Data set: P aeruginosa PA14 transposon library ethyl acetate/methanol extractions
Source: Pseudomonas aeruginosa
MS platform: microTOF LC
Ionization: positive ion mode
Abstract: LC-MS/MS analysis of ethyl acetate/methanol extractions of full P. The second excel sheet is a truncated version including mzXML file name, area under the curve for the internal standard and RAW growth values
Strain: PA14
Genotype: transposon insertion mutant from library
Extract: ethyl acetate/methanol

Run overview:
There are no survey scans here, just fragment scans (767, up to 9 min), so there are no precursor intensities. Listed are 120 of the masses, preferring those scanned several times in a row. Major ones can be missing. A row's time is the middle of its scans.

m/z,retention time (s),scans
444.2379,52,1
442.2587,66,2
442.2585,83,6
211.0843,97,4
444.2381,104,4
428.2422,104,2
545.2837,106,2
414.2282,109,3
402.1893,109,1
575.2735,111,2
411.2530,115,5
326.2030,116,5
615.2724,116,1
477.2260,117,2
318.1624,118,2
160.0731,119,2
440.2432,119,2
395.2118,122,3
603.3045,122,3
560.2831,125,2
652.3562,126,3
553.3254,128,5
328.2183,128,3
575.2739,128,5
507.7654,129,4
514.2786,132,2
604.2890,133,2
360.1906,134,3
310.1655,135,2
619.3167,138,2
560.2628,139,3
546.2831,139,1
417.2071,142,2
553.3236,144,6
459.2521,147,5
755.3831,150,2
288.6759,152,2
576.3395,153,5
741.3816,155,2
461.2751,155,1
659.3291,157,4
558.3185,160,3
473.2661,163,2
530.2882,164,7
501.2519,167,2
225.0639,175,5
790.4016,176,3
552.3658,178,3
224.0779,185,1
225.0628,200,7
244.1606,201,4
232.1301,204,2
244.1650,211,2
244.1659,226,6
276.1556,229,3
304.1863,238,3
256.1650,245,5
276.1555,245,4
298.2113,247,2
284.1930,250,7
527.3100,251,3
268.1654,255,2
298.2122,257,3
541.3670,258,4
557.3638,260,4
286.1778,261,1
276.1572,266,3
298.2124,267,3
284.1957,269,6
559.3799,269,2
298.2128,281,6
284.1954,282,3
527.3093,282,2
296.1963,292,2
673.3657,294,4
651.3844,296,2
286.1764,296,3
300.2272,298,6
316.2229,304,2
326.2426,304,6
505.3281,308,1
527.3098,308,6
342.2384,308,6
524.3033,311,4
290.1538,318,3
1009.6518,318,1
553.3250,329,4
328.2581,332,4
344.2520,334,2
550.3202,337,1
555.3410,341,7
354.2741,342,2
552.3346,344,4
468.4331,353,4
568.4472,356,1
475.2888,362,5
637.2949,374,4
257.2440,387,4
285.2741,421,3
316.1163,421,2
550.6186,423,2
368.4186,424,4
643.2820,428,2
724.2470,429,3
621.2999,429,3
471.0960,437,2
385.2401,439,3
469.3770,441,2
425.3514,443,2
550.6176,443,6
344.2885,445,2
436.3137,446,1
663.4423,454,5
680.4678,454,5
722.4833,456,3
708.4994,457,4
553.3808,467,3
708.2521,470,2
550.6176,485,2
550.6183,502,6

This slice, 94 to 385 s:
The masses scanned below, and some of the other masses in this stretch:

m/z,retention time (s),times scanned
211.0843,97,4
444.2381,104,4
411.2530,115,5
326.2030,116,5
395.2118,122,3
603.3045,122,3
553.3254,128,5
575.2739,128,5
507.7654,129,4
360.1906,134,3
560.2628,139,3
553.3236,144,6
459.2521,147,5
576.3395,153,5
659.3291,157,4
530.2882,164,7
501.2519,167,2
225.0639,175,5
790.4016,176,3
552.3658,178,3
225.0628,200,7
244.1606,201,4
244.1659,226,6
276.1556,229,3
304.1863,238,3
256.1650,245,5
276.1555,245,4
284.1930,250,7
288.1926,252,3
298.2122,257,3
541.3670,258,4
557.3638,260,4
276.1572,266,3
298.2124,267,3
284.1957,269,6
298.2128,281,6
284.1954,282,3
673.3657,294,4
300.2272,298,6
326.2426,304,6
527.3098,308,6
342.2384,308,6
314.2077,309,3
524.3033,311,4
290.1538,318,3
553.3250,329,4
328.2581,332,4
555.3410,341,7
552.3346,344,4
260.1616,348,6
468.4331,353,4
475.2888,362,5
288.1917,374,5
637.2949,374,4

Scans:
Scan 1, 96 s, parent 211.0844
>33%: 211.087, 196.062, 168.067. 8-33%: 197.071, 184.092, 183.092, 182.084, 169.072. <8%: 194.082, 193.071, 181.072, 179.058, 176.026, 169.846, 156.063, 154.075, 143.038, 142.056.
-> [M+H]+ of C13H10N2O, probably Pyocyanin, C[n+]1c2ccccc2nc2c([O-])cccc21. (p = 0.90). Class: Diazanaphthalenes.
Peak formulas, by exact mass:
183.092 C12H11N2+ (CO lost)
197.071 C12H9N2O+ (CH2 lost)
211.087 precursor
Candidates for C13H10N2O [M+H]+, with the chance of each:
Pyocyanin, C[n+]1c2ccccc2nc2c([O-])cccc21, p=0.90
other, p=0.10

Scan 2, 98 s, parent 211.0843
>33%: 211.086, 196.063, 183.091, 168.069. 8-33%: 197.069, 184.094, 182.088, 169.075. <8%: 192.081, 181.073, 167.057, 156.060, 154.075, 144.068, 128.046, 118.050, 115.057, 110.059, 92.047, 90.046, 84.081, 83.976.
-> [M+H]+ of C13H10N2O, probably Pyocyanin, C[n+]1c2ccccc2nc2c([O-])cccc21. (p = 0.89).
Peak formulas, by exact mass:
183.091 C12H11N2+ (CO lost)
211.086 precursor
Candidates for C13H10N2O [M+H]+, with the chance of each:
Pyocyanin, C[n+]1c2ccccc2nc2c([O-])cccc21, p=0.89
other, p=0.11

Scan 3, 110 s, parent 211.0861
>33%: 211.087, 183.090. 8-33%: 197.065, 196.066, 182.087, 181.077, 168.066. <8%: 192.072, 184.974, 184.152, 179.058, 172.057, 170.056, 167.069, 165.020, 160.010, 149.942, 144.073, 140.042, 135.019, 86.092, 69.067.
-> C13H11N2O+; most likely C13H10N2O as [M+H]+. No structure assigned.

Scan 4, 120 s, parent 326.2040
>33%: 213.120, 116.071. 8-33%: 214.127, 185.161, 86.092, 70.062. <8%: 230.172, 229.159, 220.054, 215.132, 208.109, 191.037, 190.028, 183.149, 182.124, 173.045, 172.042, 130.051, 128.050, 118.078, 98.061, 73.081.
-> The ion is C16H28N3O4+. Much of the strong signal is not assigned to this ion.

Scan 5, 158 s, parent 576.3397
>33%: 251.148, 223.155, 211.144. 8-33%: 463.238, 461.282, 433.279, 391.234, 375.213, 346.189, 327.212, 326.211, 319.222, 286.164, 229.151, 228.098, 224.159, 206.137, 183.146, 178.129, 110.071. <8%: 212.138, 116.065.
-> Tentative composition C29H46N5O7+. This ion alone may not settle the call. (p = 0.81).
Peak formulas, by exact mass:
110.071 C5H8N3+
178.129 C5H16N5O2+
211.144 C11H19N2O2+
212.138 C10H18N3O2+
228.098 C9H14N3O4+
319.222 C15H31N2O5+
327.212 C13H31N2O7+
391.234 C20H31N4O4+
433.279 C23H37N4O4+
463.238 C26H31N4O4+

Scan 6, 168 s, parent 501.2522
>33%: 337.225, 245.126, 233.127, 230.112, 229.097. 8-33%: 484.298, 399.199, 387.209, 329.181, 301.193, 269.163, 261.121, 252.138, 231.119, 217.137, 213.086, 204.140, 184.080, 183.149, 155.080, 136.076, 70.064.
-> Tentative composition C24H33N6O6+. This spectrum alone may not be enough to confirm it. (p = 0.56).
Peak formulas, by exact mass:
70.064 C4H8N+
136.076 C8H10NO+
183.149 C10H19N2O+
204.140 C13H18NO+
229.097 C13H13N2O2+
230.112 C9H16N3O4+
233.127 C13H17N2O2+
252.138 C17H18NO+
329.181 C14H25N4O5+
Candidates for C24H32N6O6 [M+H]+, with the chance of each:
CC(O)C(NC(=O)C(N)Cc1cnc[nH]1)C(=O)N1CCCC1C(=O)NC(Cc1ccccc1)C(=O)O (in silico), p=0.11
other, p=0.89

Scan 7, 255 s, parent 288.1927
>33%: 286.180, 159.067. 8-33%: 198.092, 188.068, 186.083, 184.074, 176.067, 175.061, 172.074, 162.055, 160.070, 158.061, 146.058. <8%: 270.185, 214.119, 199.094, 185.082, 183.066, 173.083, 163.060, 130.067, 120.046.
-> Tentative composition C18H26NO2+. (p = 0.80).
Peak formulas, by exact mass:
120.046 C7H6NO+
130.067 C9H8N+
146.058 C9H8NO+
158.061 C10H8NO+
162.055 C9H8NO2+
172.074 C11H10NO+
188.068 C11H10NO2+
270.185 C18H24NO+ (H2O lost)

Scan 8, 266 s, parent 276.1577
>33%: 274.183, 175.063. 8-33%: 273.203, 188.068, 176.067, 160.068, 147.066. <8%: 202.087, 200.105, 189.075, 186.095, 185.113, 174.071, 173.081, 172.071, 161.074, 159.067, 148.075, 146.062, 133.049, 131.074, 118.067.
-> C16H22NO3+; most likely C16H21NO3 as [M+H]+. No structure assigned. Much of the strong signal is not assigned to this ion.

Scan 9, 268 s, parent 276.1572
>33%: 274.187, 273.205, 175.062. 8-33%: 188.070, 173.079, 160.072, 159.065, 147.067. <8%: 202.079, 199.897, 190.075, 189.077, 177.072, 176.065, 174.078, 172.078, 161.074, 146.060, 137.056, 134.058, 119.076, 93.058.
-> C16H22NO3+; most likely C16H21NO3 as [M+H]+. No structure assigned. Much of the strong signal is not assigned to this ion.

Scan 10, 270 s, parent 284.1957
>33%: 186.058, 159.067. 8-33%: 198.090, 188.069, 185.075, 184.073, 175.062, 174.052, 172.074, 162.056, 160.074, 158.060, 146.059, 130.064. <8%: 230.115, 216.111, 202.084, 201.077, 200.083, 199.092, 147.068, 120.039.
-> Probably not a sample metabolite as such: calcium adduct ion, CaC13H30N3O+. (p = 0.91)

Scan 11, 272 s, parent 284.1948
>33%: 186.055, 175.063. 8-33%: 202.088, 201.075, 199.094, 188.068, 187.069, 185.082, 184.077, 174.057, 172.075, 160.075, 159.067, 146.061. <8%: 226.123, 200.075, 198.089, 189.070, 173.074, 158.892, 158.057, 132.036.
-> Probably not a sample metabolite as such: calcium adduct ion, CaC13H30N3O+. (p = 0.91)

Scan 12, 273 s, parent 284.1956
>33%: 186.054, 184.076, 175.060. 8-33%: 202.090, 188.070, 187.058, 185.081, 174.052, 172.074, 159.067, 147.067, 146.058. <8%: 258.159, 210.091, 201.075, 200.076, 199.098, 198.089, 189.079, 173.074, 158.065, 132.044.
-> Probably not a sample metabolite as such: calcium adduct ion, CaC13H30N3O+. (p = 0.91)

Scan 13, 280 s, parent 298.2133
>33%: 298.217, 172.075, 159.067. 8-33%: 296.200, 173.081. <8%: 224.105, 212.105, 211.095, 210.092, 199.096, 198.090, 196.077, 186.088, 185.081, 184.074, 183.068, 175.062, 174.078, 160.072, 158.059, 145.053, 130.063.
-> Tentatively CCCCCCCCC=CCc1cc(=O)c2ccccc2[nH]1 or a related isomer (C20H27NO, [M+H]+). (p = 0.52).
Peak formulas, by exact mass:
172.075 C11H10NO+
198.090 C13H12NO+
298.217 precursor

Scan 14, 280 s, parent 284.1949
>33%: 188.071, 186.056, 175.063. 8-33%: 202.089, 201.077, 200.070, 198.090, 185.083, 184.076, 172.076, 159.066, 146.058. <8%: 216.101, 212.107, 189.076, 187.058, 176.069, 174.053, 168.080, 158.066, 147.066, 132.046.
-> Probably not a sample metabolite as such: calcium adduct ion, CaC13H30N3O+. (p = 0.91)

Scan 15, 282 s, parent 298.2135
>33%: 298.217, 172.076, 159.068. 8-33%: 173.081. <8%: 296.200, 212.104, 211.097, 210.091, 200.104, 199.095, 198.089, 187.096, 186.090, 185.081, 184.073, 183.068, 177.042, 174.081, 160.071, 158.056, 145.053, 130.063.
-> Tentatively CCCCCCCCC=CCc1cc(=O)c2ccccc2[nH]1 or a related isomer (C20H27NO, [M+H]+). (p = 0.53). Class: Quinolines and derivatives.
Peak formulas, by exact mass:
172.076 C11H10NO+
186.090 C12H12NO+
198.089 C13H12NO+
298.217 precursor

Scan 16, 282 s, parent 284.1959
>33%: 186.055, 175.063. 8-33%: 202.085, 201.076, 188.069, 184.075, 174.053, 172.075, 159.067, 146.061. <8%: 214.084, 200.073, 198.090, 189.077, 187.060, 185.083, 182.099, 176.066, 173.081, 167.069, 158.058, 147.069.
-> Probably not a sample metabolite as such: calcium adduct ion, CaC13H30N3O+. (p = 0.91)

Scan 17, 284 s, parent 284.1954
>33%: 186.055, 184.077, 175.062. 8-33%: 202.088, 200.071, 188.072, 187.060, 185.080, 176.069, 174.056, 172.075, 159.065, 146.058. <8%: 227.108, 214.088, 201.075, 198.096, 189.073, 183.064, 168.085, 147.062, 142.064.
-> Probably not a sample metabolite as such: calcium adduct ion, CaC13H30N3O+. (p = 0.91)

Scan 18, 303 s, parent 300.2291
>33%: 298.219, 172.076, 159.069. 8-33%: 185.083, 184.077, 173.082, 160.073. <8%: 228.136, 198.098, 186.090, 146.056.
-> Tentatively 2-Undecyl-4(1H)-quinolinone, CCCCCCCCCCCc1cc(=O)c2ccccc2[nH]1 or a related isomer (C20H29NO, [M+H]+). (p = 0.68). Class: Quinolines and derivatives.
Peak formulas, by exact mass:
172.076 C11H10NO+
186.090 C12H12NO+

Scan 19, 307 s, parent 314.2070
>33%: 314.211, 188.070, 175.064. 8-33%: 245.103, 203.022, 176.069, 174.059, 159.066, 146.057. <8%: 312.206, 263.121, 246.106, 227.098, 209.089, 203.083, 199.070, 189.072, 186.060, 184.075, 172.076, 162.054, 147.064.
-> Probably not a sample metabolite as such: magnesium adduct ion, MgC16H33NOCl+. (p = 0.64)

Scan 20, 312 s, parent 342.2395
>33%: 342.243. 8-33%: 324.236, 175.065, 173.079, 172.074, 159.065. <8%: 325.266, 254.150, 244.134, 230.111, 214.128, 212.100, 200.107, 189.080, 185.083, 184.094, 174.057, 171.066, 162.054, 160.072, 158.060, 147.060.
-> Tentative composition C22H32NO2+.

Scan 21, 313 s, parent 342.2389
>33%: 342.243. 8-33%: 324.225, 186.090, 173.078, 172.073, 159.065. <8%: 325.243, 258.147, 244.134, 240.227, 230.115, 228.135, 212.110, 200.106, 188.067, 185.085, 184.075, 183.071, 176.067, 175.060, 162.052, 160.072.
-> Tentative composition C22H32NO2+.

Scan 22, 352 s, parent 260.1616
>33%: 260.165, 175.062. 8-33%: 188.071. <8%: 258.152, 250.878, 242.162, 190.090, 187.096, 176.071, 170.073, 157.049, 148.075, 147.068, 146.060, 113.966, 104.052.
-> C16H22NO2+; most likely C16H21NO2 as [M+H]+. No structure assigned. (p = 0.74).
Peak formulas, by exact mass:
146.060 C9H8NO+
148.075 C9H10NO+
176.071 C10H10NO2+ (C6H12 lost)
188.071 C11H10NO2+ (C5H12 lost)
260.165 precursor
Candidates for C16H21NO2 [M+H]+, with the chance of each:
2-heptyl-3-hydroxy-4(1H)-Quinolone, CCCCCCCc1nc2ccccc2c(O)c1O, p=0.24
other, p=0.76

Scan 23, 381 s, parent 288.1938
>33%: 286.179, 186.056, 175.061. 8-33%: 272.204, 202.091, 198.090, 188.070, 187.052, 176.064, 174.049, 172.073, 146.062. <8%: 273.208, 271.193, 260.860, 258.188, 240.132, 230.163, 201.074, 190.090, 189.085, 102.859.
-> The ion is C18H26NO2+.

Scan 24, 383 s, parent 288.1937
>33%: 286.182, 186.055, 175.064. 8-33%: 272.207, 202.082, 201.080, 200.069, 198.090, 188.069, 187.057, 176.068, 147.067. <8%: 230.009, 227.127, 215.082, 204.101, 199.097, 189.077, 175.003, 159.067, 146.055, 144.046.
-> Tentative composition C18H26NO2+.

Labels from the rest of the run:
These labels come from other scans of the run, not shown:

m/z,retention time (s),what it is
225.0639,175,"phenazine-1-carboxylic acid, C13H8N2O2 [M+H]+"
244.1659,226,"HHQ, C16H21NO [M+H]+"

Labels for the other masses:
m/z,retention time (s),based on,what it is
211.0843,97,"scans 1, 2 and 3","likely Pyocyanin, C13H10N2O [M+H]+"
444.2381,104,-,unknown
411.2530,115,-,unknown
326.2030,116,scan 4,probably C16H28N3O4+ (the spectrum may be mixed)
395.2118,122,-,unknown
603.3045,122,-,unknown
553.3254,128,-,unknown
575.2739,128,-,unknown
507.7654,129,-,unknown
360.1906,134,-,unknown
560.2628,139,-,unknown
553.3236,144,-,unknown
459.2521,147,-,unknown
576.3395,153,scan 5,tentatively C29H46N5O7+
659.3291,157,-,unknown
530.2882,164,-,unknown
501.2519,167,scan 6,tentatively C24H33N6O6+
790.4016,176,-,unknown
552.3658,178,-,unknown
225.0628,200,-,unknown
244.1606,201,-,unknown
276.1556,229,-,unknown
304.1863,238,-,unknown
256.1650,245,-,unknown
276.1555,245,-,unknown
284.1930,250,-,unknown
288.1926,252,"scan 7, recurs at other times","tentatively C18H26NO2+ (perhaps background, or a peak's tail)"
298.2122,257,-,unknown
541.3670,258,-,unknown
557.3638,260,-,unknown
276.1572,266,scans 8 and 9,probably C16H21NO3 [M+H]+ (the spectrum may be mixed)
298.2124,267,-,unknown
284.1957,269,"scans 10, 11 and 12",probably a calcium adduct ion
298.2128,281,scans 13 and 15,"tentatively CCCCCCCCC=CCc1cc(=O)c2ccccc2[nH]1 or an isomer, C20H27NO [M+H]+"
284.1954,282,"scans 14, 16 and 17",probably a calcium adduct ion
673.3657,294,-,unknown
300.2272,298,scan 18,"tentatively 2-Undecyl-4(1H)-quinolinone or an isomer, C20H29NO [M+H]+"
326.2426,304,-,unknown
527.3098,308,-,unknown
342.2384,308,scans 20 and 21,tentatively C22H32NO2+
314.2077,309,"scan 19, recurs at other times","probably a magnesium adduct ion (perhaps background, or a peak's tail)"
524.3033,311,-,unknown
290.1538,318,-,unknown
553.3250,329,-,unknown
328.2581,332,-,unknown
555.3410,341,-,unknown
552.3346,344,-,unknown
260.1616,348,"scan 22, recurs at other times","probably C16H21NO2 [M+H]+ (perhaps background, or a peak's tail)"
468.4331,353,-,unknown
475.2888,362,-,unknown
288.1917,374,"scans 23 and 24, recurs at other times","probably C18H26NO2+ (perhaps background, or a peak's tail)"
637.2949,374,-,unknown